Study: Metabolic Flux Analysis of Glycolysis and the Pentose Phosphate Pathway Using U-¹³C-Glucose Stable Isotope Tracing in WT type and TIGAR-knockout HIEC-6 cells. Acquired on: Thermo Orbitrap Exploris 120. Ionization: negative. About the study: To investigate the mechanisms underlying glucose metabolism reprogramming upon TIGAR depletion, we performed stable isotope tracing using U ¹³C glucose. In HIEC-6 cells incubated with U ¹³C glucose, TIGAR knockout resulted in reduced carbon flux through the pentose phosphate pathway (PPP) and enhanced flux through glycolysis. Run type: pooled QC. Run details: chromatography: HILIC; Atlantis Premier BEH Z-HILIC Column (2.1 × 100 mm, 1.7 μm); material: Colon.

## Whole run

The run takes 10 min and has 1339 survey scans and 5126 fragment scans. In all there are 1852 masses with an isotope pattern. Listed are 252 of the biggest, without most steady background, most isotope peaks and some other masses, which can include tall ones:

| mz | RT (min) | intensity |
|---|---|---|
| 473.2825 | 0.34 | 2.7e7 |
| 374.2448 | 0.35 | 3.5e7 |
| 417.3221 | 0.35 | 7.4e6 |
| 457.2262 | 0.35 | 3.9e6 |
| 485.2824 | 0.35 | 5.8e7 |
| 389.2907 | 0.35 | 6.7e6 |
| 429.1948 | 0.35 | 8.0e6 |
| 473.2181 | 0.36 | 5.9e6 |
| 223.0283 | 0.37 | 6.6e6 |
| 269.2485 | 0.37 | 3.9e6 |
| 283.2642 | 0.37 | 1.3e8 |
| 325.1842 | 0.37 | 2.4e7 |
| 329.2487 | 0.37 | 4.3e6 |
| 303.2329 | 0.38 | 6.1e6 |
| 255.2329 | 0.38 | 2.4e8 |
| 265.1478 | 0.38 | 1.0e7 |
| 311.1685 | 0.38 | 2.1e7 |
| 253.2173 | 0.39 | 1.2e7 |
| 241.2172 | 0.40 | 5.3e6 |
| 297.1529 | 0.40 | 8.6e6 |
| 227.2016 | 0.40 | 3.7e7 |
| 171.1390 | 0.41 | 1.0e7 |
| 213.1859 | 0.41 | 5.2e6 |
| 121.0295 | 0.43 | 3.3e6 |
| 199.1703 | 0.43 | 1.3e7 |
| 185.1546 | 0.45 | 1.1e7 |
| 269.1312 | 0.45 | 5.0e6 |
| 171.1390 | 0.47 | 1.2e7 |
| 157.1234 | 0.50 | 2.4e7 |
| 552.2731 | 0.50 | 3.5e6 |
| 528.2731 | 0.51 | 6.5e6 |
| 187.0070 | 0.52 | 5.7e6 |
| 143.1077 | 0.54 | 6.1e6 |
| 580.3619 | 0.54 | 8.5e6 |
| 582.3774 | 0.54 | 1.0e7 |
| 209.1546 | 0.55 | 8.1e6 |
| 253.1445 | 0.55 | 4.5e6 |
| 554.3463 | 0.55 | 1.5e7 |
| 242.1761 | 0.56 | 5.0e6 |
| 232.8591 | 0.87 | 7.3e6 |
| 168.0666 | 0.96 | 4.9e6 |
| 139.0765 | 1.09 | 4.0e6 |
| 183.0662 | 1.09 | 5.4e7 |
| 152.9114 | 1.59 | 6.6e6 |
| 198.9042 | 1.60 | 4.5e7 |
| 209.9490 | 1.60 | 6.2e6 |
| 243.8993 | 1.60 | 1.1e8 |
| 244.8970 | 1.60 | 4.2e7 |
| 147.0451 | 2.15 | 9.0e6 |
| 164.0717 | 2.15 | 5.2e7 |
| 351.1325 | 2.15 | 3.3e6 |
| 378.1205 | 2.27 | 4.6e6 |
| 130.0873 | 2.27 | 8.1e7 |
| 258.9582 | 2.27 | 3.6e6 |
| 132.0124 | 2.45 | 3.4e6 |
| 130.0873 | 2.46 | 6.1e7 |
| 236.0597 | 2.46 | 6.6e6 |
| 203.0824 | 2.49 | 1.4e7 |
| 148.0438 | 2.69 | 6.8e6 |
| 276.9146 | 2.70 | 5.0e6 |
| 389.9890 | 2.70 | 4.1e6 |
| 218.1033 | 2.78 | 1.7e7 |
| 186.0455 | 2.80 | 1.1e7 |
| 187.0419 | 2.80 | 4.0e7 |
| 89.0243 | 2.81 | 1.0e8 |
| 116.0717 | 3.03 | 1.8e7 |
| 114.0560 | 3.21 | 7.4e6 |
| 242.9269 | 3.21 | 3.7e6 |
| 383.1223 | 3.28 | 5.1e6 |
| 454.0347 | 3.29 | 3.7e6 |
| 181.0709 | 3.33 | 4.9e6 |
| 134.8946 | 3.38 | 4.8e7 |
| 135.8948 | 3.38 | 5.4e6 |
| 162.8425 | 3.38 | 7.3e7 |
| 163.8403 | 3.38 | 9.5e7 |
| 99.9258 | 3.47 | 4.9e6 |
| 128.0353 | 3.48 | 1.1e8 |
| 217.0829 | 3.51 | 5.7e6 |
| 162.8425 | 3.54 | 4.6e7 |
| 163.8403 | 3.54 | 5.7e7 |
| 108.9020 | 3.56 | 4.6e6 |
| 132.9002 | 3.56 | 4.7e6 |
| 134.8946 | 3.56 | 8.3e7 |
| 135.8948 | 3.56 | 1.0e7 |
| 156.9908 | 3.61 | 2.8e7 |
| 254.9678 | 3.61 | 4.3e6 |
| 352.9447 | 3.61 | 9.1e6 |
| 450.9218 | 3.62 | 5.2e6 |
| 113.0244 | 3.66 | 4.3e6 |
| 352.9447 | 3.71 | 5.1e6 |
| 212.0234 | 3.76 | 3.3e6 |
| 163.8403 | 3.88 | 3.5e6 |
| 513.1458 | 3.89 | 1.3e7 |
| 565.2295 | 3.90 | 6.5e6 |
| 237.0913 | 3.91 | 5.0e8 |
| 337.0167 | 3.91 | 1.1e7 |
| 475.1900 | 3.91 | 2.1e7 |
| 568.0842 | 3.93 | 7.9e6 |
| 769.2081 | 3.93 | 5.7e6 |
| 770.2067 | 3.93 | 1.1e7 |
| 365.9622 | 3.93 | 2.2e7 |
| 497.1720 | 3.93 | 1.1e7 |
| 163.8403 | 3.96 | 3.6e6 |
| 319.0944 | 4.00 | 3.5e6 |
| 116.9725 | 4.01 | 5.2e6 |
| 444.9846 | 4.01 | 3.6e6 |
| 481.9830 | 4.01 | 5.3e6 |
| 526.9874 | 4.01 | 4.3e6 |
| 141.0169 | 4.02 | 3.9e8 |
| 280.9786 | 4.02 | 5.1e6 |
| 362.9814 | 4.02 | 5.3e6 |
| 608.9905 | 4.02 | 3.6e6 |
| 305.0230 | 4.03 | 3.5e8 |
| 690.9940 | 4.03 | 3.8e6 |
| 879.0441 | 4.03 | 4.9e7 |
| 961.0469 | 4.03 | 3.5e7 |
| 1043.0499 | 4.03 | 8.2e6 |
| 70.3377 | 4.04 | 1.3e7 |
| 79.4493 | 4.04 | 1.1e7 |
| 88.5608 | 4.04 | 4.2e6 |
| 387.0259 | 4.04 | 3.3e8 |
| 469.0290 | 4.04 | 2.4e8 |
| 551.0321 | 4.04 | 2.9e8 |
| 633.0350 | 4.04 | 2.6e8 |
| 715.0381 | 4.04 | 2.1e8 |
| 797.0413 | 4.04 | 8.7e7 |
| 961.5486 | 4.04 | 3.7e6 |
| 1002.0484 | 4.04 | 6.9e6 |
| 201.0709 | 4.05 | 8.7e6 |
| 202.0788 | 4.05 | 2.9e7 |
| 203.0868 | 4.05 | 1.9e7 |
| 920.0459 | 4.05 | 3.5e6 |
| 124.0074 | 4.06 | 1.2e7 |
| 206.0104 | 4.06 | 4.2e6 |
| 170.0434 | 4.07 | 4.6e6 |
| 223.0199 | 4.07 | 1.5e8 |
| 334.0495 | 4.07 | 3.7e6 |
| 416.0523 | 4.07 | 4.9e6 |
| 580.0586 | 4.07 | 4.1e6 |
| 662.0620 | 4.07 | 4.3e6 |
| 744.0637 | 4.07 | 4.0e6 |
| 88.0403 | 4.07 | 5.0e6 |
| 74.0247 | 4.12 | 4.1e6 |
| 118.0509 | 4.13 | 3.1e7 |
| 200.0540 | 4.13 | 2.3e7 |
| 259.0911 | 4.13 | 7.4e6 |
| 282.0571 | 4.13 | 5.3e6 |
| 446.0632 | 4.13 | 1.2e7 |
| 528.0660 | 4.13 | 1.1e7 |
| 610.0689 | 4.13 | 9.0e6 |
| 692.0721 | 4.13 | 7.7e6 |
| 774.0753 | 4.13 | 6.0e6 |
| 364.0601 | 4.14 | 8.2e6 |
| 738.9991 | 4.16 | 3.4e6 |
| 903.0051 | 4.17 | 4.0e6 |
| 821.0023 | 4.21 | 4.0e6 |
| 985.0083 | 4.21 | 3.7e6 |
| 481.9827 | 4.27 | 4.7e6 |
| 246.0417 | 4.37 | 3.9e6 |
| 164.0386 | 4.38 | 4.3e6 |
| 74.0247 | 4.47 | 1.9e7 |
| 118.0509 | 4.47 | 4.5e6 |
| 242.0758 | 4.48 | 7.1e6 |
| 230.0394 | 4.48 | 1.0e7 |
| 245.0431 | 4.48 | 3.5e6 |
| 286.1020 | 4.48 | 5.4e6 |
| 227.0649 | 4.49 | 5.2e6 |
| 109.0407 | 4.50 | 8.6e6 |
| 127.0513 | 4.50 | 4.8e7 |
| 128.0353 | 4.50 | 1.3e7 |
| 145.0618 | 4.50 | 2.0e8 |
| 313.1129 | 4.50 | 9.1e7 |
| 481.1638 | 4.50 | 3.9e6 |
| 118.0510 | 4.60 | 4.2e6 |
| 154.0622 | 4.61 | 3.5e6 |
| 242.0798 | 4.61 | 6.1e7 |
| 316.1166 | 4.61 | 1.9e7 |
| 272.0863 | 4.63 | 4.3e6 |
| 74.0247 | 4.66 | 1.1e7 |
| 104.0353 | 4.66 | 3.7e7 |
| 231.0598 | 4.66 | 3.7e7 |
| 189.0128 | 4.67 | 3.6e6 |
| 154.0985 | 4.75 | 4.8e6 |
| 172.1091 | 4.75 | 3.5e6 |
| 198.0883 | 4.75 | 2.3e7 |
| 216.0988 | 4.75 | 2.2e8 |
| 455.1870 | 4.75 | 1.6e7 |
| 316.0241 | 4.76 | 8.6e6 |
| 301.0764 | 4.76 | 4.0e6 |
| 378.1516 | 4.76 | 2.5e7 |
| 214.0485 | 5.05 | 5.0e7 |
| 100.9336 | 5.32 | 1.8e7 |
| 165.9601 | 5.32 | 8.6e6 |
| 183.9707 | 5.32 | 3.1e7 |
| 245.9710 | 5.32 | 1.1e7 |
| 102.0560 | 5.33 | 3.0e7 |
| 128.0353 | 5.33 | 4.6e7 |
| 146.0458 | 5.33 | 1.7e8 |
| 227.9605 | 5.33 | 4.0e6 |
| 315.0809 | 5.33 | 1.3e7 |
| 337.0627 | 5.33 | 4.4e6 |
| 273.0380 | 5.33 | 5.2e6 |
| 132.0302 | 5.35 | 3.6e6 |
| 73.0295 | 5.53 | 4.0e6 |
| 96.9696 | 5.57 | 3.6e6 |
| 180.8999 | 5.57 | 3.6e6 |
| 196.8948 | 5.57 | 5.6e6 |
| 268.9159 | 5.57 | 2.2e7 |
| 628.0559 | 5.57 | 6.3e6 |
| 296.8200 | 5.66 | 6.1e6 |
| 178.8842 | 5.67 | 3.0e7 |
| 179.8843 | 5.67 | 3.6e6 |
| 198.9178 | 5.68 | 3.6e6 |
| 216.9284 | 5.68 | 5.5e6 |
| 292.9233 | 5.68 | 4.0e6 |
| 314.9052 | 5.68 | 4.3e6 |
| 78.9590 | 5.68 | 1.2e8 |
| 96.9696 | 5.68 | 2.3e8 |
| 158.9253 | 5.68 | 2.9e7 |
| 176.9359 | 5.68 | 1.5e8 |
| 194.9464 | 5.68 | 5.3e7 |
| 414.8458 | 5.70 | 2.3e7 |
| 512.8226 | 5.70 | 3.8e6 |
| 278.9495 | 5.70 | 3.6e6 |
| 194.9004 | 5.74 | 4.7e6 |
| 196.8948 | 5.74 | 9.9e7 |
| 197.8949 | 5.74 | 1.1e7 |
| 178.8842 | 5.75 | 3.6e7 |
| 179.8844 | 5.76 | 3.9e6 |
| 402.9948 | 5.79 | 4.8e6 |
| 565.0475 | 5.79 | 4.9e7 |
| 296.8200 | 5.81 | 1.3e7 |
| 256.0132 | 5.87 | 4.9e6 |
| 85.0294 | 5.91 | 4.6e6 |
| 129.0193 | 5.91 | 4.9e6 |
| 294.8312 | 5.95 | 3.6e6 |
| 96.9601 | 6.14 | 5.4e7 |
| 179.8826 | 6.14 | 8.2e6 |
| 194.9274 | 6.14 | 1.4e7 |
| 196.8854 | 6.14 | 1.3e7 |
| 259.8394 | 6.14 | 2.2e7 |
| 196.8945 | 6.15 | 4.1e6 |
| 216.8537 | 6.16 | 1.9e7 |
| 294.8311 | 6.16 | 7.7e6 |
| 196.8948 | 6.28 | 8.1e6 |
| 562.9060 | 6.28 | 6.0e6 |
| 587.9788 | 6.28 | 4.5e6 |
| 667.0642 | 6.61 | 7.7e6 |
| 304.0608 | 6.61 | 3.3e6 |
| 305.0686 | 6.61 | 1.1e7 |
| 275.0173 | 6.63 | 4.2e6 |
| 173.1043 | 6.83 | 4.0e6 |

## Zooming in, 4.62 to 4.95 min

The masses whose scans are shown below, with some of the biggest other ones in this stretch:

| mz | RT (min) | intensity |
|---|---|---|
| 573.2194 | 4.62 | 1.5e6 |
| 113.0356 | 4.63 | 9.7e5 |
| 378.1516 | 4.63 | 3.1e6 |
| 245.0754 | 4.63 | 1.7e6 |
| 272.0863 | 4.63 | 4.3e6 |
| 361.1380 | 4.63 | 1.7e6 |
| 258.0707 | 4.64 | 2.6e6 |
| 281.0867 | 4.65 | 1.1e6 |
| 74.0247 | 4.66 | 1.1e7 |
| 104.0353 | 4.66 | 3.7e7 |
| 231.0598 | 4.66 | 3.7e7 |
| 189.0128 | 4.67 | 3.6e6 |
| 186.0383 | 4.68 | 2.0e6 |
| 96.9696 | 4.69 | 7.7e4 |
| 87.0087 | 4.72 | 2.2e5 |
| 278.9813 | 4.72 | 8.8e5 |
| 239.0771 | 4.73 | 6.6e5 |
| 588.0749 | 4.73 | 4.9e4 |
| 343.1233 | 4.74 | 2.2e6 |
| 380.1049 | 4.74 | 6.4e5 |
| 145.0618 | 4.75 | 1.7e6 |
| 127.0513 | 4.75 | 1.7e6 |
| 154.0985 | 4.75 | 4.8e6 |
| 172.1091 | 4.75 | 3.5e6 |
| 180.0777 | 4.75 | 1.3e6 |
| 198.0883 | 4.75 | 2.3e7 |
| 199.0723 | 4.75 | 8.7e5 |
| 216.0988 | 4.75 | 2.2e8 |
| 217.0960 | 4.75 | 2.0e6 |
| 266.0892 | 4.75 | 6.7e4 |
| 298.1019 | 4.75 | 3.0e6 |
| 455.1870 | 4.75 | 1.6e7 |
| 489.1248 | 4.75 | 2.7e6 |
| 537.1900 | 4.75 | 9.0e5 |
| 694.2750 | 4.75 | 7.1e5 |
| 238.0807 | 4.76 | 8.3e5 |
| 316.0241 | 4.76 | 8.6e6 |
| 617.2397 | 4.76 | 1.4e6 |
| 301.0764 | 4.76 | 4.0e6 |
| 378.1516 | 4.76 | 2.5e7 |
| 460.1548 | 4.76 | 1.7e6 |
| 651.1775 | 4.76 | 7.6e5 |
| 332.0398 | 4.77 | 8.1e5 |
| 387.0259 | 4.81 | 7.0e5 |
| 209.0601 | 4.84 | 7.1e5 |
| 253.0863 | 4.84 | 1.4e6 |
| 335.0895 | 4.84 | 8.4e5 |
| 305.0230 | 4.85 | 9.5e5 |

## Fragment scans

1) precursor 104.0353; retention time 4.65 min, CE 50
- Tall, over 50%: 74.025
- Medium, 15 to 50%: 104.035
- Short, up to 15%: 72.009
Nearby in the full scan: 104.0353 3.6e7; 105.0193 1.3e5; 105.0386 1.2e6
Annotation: C3H7NO3, seen as [M-H]-; assigned to SERINE, NC(CO)C(=O)O. Class: Carboxylic acids and derivatives.
Peaks:
- 104.035 C3H6NO3- (precursor)
- 74.025 C2H4NO2- glycinate
- 72.009 C2H2NO2- (loss of CH4O)
Possible structures for C3H7NO3 [M-H]- (probability):
- SERINE, NC(CO)C(=O)O, p=91%
- something else, p=9%

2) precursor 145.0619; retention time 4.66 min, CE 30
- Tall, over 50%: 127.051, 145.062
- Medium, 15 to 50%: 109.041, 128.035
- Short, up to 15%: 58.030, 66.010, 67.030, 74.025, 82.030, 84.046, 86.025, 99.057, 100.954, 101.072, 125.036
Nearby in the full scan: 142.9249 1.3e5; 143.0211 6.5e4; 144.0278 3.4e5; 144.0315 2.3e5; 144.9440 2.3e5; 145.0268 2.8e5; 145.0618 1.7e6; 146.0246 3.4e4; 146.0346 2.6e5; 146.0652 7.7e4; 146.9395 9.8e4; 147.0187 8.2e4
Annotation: [M-H]- of Glutamine (C5H10N2O3); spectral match. NC(=O)CCC(N)C(=O)O Ambiguous: Ala-gly (CC(N)C(=O)NCC(=O)O) fits too. Class: Organic acids and derivatives / Carboxylic acids and derivatives.
Peaks:
- 145.062 C5H9N2O3- (precursor)
- 128.035 C5H6NO3- (loss of NH3)
- 127.051 C5H7N2O2- (loss of H2O)
- 109.041 C5H5N2O- (loss of 2 H2O)
- 101.072 C4H9N2O- (loss of CO2)
- 84.046 C4H6NO- (loss of CH3NO2)
- 74.025 C2H4NO2- (loss of C3H5NO)

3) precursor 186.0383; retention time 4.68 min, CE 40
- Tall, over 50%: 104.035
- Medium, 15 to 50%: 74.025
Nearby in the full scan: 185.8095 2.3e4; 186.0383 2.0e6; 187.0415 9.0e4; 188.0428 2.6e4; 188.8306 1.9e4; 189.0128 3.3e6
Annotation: Elutes with scan 1, and the two masses fit one molecule, C3H7NO3, as [M-H]- there and [M-H+CH3COONa]- here. So this ion is probably C5H9NNaO5-.
Peaks:
- 104.035 C3H6NO3- (loss of C2H3NaO2)
- 74.025 C2H4NO2-

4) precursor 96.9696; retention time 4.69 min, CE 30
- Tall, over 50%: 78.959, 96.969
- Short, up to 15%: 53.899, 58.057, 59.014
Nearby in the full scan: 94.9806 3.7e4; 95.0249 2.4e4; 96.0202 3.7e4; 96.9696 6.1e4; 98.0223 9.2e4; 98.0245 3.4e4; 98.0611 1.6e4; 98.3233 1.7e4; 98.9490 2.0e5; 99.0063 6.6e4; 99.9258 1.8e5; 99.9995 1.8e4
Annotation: Likely inorganic or metal-containing ion.

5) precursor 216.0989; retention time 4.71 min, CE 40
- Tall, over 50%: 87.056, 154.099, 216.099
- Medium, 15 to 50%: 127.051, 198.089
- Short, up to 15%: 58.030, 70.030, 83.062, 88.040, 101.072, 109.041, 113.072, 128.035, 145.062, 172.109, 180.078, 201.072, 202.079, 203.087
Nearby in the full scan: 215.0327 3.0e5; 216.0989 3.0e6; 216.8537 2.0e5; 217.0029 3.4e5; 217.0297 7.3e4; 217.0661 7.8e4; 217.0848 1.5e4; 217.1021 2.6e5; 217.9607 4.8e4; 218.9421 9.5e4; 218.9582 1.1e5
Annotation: Level 2: Alanyl-l-glutamine | C8H15N3O4 | [M-H]- | OC(=O)C(CCC(N)=O)NC(=O)C(C)N. Belongs to Organic acids and derivatives / Carboxylic acids and derivatives.
Peaks:
- 216.099 C8H14N3O4- (precursor)
- 198.089 C8H12N3O3- (loss of H2O)
- 180.078 C8H10N3O2- (loss of 2 H2O)
- 172.109 C7H14N3O2- (loss of CO2)
- 154.099 C7H12N3O- (loss of CH2O3)
- 145.062 C5H9N2O3- (loss of C3H5NO)
- 127.051 C5H7N2O2- (loss of C3H7NO2)
- 113.072 C5H9N2O-
- 109.041 C5H5N2O-
- 87.056 C3H7N2O-
- 83.062 C4H7N2-

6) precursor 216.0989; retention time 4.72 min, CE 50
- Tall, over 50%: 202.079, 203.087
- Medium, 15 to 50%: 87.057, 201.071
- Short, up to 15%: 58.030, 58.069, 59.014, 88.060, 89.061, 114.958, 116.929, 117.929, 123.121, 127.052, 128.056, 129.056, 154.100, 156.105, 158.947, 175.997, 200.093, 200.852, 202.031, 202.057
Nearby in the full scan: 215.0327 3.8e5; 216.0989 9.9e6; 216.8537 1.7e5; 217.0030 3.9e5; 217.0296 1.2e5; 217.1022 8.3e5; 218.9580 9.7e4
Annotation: Best ion formula, uncertain: C8H14N3O4-. Much of the strong signal is not assigned to this ion.

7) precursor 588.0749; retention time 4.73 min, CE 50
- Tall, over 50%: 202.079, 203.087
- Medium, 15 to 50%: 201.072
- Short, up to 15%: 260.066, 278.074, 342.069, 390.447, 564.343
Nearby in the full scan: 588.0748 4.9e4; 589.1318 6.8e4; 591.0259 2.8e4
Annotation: Likely formula C16H25N5O15P2 ([M-H]-, ion C16H24N5O15P2-). Class: Purine nucleotides.

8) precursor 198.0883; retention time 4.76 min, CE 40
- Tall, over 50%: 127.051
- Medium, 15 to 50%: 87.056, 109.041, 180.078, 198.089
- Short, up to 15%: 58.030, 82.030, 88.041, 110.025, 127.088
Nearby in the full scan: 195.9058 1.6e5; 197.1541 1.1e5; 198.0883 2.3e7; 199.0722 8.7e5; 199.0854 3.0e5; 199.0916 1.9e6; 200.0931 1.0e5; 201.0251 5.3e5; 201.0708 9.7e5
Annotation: Comes out with scan 5, and together they fit one molecule, C8H15N3O4, as [M-H]- there and [M-H-H2O]- here. So this ion is probably C8H12N3O3-.
Peaks:
- 198.089 C8H12N3O3- (precursor)
- 180.078 C8H10N3O2- (loss of H2O)
- 127.088 C6H11N2O- (loss of C2HNO2)
- 127.051 C5H7N2O2- (loss of C3H5NO)
- 109.041 C5H5N2O- (loss of C3H7NO2)
- 87.056 C3H7N2O-
- 82.030 C4H4NO-

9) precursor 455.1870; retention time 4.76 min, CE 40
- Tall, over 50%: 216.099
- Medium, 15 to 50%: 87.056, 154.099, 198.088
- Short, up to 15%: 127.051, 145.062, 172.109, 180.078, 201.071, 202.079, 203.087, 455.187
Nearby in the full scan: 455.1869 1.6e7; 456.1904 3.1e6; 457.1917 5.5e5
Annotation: Appears at about the same time as scan 5, and the two masses fit one molecule, C8H15N3O4, as [M-H]- there and [2M+Na-2H]- here. Going by this scan only: Low-mass fragments fit 154.099 C7H12N3O-, 127.051 C5H7N2O2-, 87.056 C3H7N2O-.

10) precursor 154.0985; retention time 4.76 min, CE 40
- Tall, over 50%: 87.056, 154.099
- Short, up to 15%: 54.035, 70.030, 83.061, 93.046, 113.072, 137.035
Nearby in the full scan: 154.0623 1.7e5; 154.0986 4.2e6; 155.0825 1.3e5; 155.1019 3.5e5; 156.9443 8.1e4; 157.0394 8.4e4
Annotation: Comes out with scan 5, which has this ion among its fragments, so it may be a piece broken off in the ion source. Going by this scan only: Ion formula C7H12N3O-; adduct and structure open. Class: Carboxylic acids and derivatives.
Peaks:
- 154.099 C7H12N3O- (precursor)
- 113.072 C5H9N2O- (loss of C2H3N)
- 93.046 C5H5N2- (loss of C2H7NO)
- 87.056 C3H7N2O- (loss of C4H5N)
- 83.061 C4H7N2- (loss of C3H5NO)

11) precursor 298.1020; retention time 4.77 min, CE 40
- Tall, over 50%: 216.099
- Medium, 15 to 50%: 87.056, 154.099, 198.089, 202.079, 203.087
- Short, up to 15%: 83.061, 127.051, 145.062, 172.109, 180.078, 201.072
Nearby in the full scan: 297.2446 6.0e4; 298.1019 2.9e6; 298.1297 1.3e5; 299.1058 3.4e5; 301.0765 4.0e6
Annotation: Comes out with scan 5, and together they fit one molecule, C8H15N3O4, as [M-H]- there and [M-H+CH3COONa]- here. Without that clue: Low-mass fragments fit 154.099 C7H12N3O-, 127.051 C5H7N2O2-, 87.056 C3H7N2O-.

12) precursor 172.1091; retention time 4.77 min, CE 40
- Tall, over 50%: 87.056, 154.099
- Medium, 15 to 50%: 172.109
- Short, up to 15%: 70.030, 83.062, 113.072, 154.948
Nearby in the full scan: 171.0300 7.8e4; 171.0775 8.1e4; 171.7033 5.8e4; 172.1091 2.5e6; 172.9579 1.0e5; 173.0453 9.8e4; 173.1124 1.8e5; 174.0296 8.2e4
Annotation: Likely formula C7H15N3O2 ([M-H]-, ion C7H14N3O2-). Class: Carboxylic acids and derivatives.
Peaks:
- 172.109 C7H14N3O2- (precursor)
- 154.099 C7H12N3O- (loss of H2O)
- 87.056 C3H7N2O- (loss of C4H7NO)
- 83.062 C4H7N2- (loss of C3H7NO2)
Possible structures for C7H15N3O2 [M-H]- (probability):
- 4-[[(2R)-2-aminopropanoyl]amino]butanamide, CC(N)C(=O)NCCCC(N)=O (in silico), p=17%
- something else, p=83%

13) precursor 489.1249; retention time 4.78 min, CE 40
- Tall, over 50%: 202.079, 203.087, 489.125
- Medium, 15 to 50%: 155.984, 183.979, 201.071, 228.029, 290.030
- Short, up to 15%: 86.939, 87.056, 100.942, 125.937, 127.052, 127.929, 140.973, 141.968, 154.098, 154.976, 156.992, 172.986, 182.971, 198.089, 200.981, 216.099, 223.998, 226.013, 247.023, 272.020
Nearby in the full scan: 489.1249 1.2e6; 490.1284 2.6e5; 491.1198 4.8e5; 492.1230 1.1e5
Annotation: Low-mass fragments fit 154.098 C7H12N3O-, 127.052 C5H7N2O2-, 87.056 C3H7N2O-.

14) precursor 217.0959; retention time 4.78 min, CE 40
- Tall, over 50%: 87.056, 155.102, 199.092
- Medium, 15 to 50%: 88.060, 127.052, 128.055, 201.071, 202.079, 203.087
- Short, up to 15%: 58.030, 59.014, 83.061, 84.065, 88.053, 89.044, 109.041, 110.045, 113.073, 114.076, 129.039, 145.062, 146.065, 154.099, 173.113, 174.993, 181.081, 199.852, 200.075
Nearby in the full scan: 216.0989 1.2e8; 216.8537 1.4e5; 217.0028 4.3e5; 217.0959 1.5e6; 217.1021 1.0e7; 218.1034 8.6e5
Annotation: Low-mass fragments fit 154.099 C7H12N3O-, 145.062 C5H9N2O3-, 127.052 C5H7N2O2-, 87.056 C3H7N2O-, 59.014 C2H3O2-. The spectrum may be mixed.

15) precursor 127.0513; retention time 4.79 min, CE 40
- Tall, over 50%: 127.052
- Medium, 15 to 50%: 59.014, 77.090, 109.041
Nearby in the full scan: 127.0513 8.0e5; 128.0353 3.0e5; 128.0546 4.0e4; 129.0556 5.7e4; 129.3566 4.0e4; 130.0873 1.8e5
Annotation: Elutes with scan 5, whose fragments include this mass, so it may be a piece broken off in the ion source. From this scan alone: Likely formula C5H8N2O2 ([M-H]-, ion C5H7N2O2-).
Peaks:
- 127.052 C5H7N2O2- (precursor)
- 109.041 C5H5N2O- (loss of H2O)
- 59.014 C2H3O2- (loss of C3H4N2)
Possible structures for C5H8N2O2 [M-H]- (probability):
- 2-methylbut-2-enediamide, CC(=CC(N)=O)C(N)=O, p=6%
- 2-formamidobut-2-enamide, CC=C(NC=O)C(N)=O, p=5%
- Pyroglutamic acid amide, NC(=O)C1CCC(=O)N1, p=3%
- something else, p=86%

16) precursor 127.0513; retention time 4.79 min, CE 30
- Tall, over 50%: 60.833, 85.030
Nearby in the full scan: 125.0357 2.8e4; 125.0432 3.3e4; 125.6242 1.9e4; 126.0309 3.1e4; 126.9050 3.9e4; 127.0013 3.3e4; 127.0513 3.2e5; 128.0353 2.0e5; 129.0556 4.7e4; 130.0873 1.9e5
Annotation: Appears at about the same time as scan 5, which has this ion among its fragments, so it may be a piece broken off in the ion source. Going by this scan only: Likely formula C5H8N2O2 ([M-H]-, ion C5H7N2O2-). A better scan would help confirm this.
Peaks:
- 85.030 C4H5O2- (loss of CH2N2)
Possible structures for C5H8N2O2 [M-H]- (probability):
- 2-methylbut-2-enediamide, CC(=CC(N)=O)C(N)=O, p=11%
- 2-formamidobut-2-enamide, CC=C(NC=O)C(N)=O, p=5%
- Pyroglutamic acid amide, NC(=O)C1CCC(=O)N1, p=3%
- something else, p=81%

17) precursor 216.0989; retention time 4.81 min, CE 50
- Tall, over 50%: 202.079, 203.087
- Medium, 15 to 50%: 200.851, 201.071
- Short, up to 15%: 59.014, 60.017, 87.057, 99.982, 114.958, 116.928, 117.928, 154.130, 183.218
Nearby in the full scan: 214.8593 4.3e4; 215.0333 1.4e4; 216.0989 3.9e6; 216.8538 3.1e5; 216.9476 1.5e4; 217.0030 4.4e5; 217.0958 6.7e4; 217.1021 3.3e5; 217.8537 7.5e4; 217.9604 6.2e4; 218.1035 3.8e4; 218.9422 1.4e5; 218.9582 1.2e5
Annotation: Best ion formula, uncertain: C8H14N3O4-. Much of the strong signal is not assigned to this ion.

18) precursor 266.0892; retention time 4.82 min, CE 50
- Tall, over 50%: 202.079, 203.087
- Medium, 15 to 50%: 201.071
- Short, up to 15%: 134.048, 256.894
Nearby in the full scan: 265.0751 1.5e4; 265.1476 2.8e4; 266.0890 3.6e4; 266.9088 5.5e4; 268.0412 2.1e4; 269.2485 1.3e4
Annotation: Best ion formula, uncertain: C10H12N5O4-. Much of the strong signal is not assigned to this ion.

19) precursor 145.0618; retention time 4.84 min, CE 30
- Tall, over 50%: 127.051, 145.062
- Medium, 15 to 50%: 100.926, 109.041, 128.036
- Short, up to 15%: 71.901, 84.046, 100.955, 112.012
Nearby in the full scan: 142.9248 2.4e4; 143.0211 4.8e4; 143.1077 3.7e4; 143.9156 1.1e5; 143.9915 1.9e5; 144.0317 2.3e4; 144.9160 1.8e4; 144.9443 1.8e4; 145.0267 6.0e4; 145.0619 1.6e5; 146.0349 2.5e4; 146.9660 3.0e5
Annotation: Likely Glutamine, NC(=O)CCC(N)C(=O)O (C5H10N2O3, [M-H]-).
Peaks:
- 145.062 C5H9N2O3- (precursor)
- 128.036 C5H6NO3- (loss of NH3)
- 127.051 C5H7N2O2- (loss of H2O)
- 109.041 C5H5N2O- (loss of 2 H2O)
- 84.046 C4H6NO- (loss of CH3NO2)
Possible structures for C5H10N2O3 [M-H]- (probability):
- Glutamine, NC(=O)CCC(N)C(=O)O, p=72%
- something else, p=28%

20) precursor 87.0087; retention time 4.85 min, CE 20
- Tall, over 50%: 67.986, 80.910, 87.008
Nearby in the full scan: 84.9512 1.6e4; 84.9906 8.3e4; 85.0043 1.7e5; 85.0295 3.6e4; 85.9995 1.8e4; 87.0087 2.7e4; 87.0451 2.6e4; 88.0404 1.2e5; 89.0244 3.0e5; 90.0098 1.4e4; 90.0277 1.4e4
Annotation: Best ion formula, uncertain: C3H3O3-. Another ion of the same compound would help confirm this.

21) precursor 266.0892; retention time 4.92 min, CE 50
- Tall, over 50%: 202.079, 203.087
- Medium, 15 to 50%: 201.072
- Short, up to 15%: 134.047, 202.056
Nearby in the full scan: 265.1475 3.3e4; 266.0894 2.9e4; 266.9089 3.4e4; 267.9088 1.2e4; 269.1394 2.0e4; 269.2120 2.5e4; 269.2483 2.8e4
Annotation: Best ion formula, uncertain: C10H12N5O4-. Much of the strong signal is not assigned to this ion.

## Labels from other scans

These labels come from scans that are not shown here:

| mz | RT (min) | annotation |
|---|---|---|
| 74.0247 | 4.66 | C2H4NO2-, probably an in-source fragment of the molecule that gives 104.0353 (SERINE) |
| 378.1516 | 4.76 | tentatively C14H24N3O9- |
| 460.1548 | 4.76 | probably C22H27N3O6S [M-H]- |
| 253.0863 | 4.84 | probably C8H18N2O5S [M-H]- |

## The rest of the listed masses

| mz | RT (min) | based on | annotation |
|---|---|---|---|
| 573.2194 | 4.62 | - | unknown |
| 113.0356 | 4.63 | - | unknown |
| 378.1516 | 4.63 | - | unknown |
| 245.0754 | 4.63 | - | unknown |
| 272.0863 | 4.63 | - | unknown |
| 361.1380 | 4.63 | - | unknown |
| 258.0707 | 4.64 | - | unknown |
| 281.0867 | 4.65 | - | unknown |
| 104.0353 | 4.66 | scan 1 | SERINE, C3H7NO3 [M-H]- |
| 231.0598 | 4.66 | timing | probably [2M+Na-2H]- of the molecule that gives 104.0353 (SERINE) |
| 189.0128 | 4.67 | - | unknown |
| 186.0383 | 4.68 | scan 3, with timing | probably [M-H+CH3COONa]- of the molecule that gives 104.0353 (SERINE) |
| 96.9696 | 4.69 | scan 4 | probably an inorganic or metal-containing ion |
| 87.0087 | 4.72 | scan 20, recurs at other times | tentatively C3H3O3- (perhaps background, or a peak's tail) |
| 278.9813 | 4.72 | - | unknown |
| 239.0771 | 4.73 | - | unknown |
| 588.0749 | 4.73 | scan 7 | probably C16H25N5O15P2 [M-H]- |
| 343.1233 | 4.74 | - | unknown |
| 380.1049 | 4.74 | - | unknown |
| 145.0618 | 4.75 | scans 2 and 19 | putatively Glutamine or an isomer, C5H10N2O3 [M-H]- |
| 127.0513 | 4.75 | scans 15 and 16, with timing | C5H7N2O2-, probably an in-source fragment of the molecule that gives 216.0988 (putatively Alanyl-l-glutamine) |
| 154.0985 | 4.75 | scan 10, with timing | C7H12N3O-, probably an in-source fragment of the molecule that gives 216.0988 (putatively Alanyl-l-glutamine) |
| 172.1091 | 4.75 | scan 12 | probably C7H15N3O2 [M-H]- |
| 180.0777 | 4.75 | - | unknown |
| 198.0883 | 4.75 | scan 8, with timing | probably [M-H-H2O]- of the molecule that gives 216.0988 (putatively Alanyl-l-glutamine) |
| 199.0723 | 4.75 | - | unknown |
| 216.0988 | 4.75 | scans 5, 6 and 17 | putatively Alanyl-l-glutamine, C8H15N3O4 [M-H]- |
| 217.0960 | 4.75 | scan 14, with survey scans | probably an isotope peak of 216.0988 |
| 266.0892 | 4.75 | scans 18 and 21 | tentatively C10H12N5O4- (the spectrum may be mixed) |
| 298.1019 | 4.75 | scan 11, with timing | probably [M-H+CH3COONa]- of the molecule that gives 216.0988 (putatively Alanyl-l-glutamine) |
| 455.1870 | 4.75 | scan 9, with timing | probably [2M+Na-2H]- of the molecule that gives 216.0988 (putatively Alanyl-l-glutamine) |
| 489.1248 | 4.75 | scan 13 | unknown |
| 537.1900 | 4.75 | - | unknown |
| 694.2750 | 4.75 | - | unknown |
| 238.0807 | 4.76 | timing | probably [M+Na-2H]- of the molecule that gives 216.0988 (putatively Alanyl-l-glutamine) |
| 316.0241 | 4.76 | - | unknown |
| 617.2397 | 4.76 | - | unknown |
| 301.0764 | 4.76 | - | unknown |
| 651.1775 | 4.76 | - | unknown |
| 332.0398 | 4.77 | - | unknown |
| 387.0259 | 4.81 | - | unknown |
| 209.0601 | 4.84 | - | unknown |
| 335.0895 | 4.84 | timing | probably [M-H+CH3COONa]- of the molecule that gives 253.0863 (C8H18N2O5S) |
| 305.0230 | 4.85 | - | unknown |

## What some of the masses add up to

- At 4.66 min, 4 masses probably come from one molecule, SERINE (C3H7NO3): 104.0353 [M-H]-, 186.0383 [M-H+CH3COONa]-, 231.0598 [2M+Na-2H]- and 74.0247 fragment.
- At 4.75 min, 7 masses probably come from one molecule, putatively Alanyl-l-glutamine (C8H15N3O4): 216.0988 [M-H]-, 238.0807 [M+Na-2H]-, 298.1019 [M-H+CH3COONa]-, 198.0883 [M-H-H2O]-, 455.1870 [2M+Na-2H]-, 127.0513 fragment and 154.0985 fragment.
- At 4.84 min, 2 masses probably come from one molecule, C8H18N2O5S: 253.0863 [M-H]- and 335.0895 [M-H+CH3COONa]-.